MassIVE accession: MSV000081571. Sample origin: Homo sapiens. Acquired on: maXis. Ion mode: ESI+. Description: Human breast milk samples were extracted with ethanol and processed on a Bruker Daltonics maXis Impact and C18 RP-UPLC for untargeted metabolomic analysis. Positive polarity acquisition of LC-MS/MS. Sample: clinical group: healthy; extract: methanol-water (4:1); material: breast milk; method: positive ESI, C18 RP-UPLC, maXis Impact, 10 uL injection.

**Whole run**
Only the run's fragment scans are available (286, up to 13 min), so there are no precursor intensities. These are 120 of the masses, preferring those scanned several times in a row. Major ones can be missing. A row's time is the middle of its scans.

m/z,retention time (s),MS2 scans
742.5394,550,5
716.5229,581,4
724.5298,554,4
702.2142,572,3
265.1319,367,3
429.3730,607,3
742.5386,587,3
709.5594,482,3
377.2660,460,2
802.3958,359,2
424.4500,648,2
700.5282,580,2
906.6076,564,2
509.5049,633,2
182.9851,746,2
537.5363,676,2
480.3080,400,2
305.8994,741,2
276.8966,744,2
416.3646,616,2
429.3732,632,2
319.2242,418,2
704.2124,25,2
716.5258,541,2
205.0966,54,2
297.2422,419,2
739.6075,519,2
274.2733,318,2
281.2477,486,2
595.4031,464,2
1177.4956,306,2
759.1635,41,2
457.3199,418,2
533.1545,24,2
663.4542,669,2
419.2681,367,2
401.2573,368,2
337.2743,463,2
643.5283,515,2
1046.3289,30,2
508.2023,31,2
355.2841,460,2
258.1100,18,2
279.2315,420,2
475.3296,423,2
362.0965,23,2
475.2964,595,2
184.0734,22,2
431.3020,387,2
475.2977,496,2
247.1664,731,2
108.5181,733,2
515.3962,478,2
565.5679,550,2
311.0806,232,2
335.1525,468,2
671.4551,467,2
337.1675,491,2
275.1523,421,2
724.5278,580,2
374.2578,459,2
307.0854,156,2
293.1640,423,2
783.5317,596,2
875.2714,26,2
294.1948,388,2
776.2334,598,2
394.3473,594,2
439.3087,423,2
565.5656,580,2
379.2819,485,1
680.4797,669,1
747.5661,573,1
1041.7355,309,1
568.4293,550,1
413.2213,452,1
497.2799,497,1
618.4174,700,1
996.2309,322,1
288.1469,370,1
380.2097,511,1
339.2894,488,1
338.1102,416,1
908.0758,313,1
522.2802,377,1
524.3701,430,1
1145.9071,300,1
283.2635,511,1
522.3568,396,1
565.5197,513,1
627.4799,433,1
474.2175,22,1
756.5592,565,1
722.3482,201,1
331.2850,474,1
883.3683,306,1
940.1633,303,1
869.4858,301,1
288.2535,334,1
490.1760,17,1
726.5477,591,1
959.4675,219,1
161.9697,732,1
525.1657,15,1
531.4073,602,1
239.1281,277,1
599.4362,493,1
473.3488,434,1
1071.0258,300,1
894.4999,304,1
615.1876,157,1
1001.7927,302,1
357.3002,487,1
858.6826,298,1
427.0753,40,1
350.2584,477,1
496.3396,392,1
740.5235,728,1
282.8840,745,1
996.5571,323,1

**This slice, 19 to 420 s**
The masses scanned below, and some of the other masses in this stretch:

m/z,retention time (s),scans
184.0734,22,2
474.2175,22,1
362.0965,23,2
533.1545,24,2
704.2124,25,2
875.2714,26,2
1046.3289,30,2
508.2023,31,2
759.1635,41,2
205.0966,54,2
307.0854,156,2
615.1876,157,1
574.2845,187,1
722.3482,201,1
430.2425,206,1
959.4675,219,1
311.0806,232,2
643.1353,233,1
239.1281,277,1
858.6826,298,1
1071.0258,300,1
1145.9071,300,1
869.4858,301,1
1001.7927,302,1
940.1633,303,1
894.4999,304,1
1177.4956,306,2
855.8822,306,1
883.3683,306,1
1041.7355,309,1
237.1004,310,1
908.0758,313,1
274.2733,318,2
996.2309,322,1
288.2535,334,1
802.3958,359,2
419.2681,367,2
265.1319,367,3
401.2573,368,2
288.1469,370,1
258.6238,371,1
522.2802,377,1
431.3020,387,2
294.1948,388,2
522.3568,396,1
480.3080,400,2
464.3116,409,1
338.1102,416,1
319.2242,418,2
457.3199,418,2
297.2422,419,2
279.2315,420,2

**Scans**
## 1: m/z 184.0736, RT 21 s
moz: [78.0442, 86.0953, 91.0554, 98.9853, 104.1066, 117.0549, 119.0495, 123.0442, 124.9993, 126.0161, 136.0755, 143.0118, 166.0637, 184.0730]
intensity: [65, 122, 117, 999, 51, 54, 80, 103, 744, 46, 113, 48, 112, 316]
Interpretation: Ion formula C5H15NO4P+; adduct and structure open. This scan alone may not settle the call.

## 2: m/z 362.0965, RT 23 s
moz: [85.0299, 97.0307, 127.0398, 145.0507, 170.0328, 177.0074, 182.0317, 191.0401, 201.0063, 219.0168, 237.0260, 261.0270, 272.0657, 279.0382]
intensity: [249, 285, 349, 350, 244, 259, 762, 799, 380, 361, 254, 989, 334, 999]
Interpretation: Low-mass fragments fit 127.0398 C6H7O3+.

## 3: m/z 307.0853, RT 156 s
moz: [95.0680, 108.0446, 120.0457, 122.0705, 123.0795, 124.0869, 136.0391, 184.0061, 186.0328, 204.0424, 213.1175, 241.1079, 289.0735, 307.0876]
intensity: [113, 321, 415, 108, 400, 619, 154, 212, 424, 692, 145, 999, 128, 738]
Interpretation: Tentatively Cc1cc(C)nc(NS(=O)(=O)c2ccc(NC=O)cc2)n1 (C13H14N4O3S, [M+H]+). (p = 0.68). Likely class: Benzene and substituted derivatives.
Annotated peaks: 108.0446 C6H6NO+ | 122.0705 C6H8N3+ | 123.0795 C8H11O+ | 124.0869 C6H10N3+ | 136.0391 C7H6NO2+ | 184.0061 C7H6NO3S+ | 186.0328 C6H8N3O2S+ | 241.1079 C13H13N4O+ | 307.0876 C13H15N4O3S+ precursor
Structure candidates for C13H14N4O3S [M+H]+, most likely first: Cc1cc(C)nc(NS(=O)(=O)c2ccc(NC=O)cc2)n1 68% | not listed 32%

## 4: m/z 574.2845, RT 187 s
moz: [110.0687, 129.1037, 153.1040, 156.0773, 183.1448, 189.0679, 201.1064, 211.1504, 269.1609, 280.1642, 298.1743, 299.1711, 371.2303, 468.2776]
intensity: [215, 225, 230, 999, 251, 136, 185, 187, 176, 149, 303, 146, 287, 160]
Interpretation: Ion formula probably C23H40N7O10+. The call may need more than this one scan. (p = 0.67).
Annotated peaks: 156.0773 C6H10N3O2+

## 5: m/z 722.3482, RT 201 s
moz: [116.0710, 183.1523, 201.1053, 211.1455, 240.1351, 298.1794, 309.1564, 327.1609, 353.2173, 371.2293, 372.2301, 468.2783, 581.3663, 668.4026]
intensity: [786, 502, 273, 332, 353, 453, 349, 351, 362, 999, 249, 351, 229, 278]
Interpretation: Low-mass fragments fit 116.0710 C5H10NO2+.

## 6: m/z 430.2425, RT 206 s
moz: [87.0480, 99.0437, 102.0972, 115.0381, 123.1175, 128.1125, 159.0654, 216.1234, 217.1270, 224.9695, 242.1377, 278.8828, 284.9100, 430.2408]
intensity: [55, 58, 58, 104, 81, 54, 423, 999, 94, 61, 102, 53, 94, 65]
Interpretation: Likely COC(=O)CCC(=O)OCCN1C(C)(C)CC(OC(=O)CCC(=O)OC)CC1(C)C (C21H35NO8, [M+H]+). (p = 0.73).
Annotated peaks: 99.0437 C5H7O2+ | 115.0381 C5H7O3+ (piece *C(=O)CCC(=O)OC) | 123.1175 C9H15+ | 159.0654 C7H11O4+ (piece *CCOC(=O)CCC(=O)OC) | 216.1234 C10H18NO4+ | 242.1377 C12H20NO4+ | 430.2408 C21H36NO8+ precursor
Structure candidates for C21H35NO8 [M+H]+, most likely first: COC(=O)CCC(=O)OCCN1C(C)(C)CC(OC(=O)CCC(=O)OC)CC1(C)C 73% | not listed 27%

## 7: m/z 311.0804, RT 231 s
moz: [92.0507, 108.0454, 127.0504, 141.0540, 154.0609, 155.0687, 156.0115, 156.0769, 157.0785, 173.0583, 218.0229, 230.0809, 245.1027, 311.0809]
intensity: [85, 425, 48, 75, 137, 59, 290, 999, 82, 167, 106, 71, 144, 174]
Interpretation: Likely Sulfadimethoxine, COc1cc(NS(=O)(=O)c2ccc(N)cc2)nc(OC)n1 (C12H14N4O4S, [M+H]+). (p = 0.78). Likely class: Benzene and substituted derivatives.
Annotated peaks: 127.0504 C5H7N2O2+ | 141.0540 C7H9O3+ | 154.0609 C6H8N3O2+ (piece *Nc1cc(OC)nc(OC)n1) | 156.0115 C6H6NO2S+ (piece *S(=O)(=O)c1ccc(N)cc1) | 156.0769 C6H10N3O2+ (piece *Nc1cc(OC)nc(OC)n1) | 173.0583 C9H7N3O+• | 218.0229 C6H8N3O4S+ (piece *S(=O)(=O)Nc1cc(OC)nc(OC)n1) | 245.1027 C12H13N4O2+ | 311.0809 C12H15N4O4S+ precursor
Structure candidates for C12H14N4O4S [M+H]+, most likely first: Sulfadimethoxine, COc1cc(NS(=O)(=O)c2ccc(N)cc2)nc(OC)n1 78% | sulphamoprine, COc1cc(OC)nc(NS(=O)(=O)c2ccc(N)cc2)n1 9% | Sulfadoxine, COc1ncnc(NS(=O)(=O)c2ccc(N)cc2)c1OC 5% | not listed 8%

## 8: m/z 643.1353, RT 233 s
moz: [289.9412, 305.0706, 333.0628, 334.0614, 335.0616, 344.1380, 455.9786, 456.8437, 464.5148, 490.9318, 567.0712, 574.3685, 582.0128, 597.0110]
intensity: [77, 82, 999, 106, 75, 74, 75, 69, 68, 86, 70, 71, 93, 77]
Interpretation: Appears at about the same time as scan 7, and together they fit one molecule, C12H14N4O4S, as [M+H]+ there and [2M+Na]+ here. That would make the ion C24H28N8NaO8S2+.
Annotated peaks: 567.0712 C22H20N6NaO7S2+

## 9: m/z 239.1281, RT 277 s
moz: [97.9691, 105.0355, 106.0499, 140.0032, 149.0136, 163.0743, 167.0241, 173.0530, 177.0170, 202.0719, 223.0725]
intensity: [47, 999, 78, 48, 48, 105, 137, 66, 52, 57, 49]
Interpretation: Ion formula C13H19O4+; adduct and structure open. This scan alone may not settle the call. Some main peaks are unassigned, so the spectrum may be mixed.

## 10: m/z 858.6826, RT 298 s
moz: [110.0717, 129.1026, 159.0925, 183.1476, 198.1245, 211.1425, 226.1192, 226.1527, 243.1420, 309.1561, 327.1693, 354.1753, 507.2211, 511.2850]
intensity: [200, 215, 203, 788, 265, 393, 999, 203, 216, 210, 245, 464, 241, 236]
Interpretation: Low-mass fragments fit 129.1026 C6H13N2O+.

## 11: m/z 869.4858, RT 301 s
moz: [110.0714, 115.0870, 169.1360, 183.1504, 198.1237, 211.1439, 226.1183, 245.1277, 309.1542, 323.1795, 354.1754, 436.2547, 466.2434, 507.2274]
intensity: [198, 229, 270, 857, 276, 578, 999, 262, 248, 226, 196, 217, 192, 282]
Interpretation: Low-mass fragments fit 115.0870 C5H11N2O+.

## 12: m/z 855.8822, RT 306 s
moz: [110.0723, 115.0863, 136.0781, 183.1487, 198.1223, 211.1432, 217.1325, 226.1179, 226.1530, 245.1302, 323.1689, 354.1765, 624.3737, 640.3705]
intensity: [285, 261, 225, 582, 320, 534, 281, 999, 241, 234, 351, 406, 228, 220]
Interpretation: Low-mass fragments fit 115.0863 C5H11N2O+.

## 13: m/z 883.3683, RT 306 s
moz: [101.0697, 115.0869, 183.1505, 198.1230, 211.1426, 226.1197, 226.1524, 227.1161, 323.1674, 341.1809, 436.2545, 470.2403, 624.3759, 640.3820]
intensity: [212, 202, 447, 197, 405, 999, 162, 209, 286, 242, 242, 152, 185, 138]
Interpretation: Low-mass fragments fit 115.0869 C5H11N2O+.

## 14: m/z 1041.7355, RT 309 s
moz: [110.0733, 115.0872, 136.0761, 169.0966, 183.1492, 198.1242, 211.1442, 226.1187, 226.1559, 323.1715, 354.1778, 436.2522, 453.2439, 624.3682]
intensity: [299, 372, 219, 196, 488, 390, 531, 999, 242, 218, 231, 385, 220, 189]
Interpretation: Low-mass fragments fit 136.0761 C8H10NO+, 115.0872 C5H11N2O+. Commonly read as 136.0761 (tyrosine immonium), though other structures fit.

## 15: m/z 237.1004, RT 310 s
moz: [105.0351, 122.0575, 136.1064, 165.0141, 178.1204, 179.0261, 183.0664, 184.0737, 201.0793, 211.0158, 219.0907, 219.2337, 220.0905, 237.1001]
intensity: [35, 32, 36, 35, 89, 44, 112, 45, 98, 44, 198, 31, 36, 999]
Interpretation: Mass differences fit H2O to 219.0907, 2 H2O to 201.0793.

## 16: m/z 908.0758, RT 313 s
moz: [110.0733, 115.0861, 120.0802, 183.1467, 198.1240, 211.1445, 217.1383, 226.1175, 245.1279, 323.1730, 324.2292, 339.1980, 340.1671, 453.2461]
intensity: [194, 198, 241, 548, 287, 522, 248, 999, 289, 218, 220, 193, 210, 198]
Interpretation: Low-mass fragments fit 120.0802 C8H10N+, 115.0861 C5H11N2O+. Commonly read as 120.0802 (phenylalanine immonium), though other structures fit.

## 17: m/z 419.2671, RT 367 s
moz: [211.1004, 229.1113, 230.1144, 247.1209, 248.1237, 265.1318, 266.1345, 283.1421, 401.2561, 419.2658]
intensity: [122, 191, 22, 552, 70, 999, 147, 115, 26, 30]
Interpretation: Ranked ion formulas (unconfirmed): C20H40N2O5P+, score 0.11.

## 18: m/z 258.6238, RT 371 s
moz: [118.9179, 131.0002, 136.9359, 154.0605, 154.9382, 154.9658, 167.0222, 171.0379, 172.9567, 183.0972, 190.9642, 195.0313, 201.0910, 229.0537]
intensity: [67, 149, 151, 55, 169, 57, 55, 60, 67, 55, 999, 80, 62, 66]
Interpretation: Likely inorganic or metal-containing ion. (p = 0.80)

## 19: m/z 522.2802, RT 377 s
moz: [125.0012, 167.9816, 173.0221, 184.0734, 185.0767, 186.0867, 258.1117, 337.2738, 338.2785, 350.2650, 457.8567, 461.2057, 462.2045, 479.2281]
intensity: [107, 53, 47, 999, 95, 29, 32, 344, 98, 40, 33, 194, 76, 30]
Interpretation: A weak lead: LPS 18:2, C24H44NO9P, [M+H]+. (p = 0.62).
Annotated peaks: 184.0734 C5H15NO4P+ | 337.2738 C21H37O3+

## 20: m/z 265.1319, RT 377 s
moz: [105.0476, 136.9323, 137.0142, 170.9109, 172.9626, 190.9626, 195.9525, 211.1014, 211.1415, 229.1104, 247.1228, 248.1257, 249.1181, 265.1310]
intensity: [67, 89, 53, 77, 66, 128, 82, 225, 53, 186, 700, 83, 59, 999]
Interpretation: Mass differences fit 2 H2O to 229.1104, 3 H2O to 211.1014.

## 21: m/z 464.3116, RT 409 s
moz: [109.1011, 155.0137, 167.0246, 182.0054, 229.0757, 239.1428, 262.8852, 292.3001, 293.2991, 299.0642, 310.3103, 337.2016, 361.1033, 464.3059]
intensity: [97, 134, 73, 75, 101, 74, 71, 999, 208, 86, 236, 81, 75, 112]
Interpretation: Ion formula C23H47NO6P+; adduct and structure open. This scan alone may not settle the call. (p = 0.97).
Annotated peaks: 109.1011 C8H13+ | 239.1428 C17H19O+ | 292.3001 C20H38N+ | 310.3103 C20H40NO+

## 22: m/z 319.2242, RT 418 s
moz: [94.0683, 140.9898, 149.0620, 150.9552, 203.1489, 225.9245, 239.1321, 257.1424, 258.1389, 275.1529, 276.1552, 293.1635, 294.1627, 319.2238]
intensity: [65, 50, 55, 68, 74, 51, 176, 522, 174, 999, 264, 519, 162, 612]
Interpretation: Ion formula probably C18H32NaO3+. This ion alone may not settle the call. Some main peaks are unassigned, so the spectrum may be mixed.

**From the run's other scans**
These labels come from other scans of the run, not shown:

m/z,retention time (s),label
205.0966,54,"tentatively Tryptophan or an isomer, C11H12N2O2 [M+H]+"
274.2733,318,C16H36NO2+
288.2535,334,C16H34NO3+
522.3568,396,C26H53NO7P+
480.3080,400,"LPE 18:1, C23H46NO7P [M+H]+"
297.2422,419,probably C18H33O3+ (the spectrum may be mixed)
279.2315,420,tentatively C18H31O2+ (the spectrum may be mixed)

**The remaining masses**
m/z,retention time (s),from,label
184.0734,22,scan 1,probably C5H15NO4P+
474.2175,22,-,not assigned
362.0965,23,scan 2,not assigned
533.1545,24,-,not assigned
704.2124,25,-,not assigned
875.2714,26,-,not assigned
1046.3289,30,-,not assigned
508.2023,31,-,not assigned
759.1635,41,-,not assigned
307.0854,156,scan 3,"tentatively Cc1cc(C)nc(NS(=O)(=O)c2ccc(NC=O)cc2)n1, C13H14N4O3S [M+H]+"
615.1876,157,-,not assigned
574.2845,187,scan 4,tentatively C23H40N7O10+
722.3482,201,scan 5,not assigned
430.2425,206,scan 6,"likely COC(=O)CCC(=O)OCCN1C(C)(C)CC(OC(=O)CCC(=O)OC)CC1(C)C, C21H35NO8 [M+H]+, usually a lab contaminant"
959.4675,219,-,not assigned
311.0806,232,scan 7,"likely Sulfadimethoxine, C12H14N4O4S [M+H]+, often an added standard"
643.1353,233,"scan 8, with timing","probably [2M+Na]+ of the molecule that gives 311.0806 (likely Sulfadimethoxine), often an added standard"
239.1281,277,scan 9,probably C13H19O4+ (the spectrum may be mixed)
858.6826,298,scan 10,not assigned
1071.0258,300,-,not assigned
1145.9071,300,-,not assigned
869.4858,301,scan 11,not assigned
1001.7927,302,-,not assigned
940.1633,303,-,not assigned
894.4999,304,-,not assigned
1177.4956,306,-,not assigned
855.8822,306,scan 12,not assigned
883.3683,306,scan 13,not assigned
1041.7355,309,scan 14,not assigned
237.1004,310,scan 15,not assigned
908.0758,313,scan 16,not assigned
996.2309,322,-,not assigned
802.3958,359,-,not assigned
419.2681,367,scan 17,not assigned
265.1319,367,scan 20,not assigned
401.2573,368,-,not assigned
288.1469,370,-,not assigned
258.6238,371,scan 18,probably an inorganic or metal-containing ion
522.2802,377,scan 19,"tentatively LPS 18:2, C24H44NO9P [M+H]+"
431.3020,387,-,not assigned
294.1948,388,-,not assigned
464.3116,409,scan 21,probably C23H47NO6P+
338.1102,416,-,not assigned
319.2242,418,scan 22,tentatively C18H32NaO3+ (the spectrum may be mixed)
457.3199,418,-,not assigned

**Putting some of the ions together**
- At 232 s, 2 masses probably come from one molecule, likely Sulfadimethoxine (C12H14N4O4S), often an added standard: 311.0806 [M+H]+ and 643.1353 [2M+Na]+.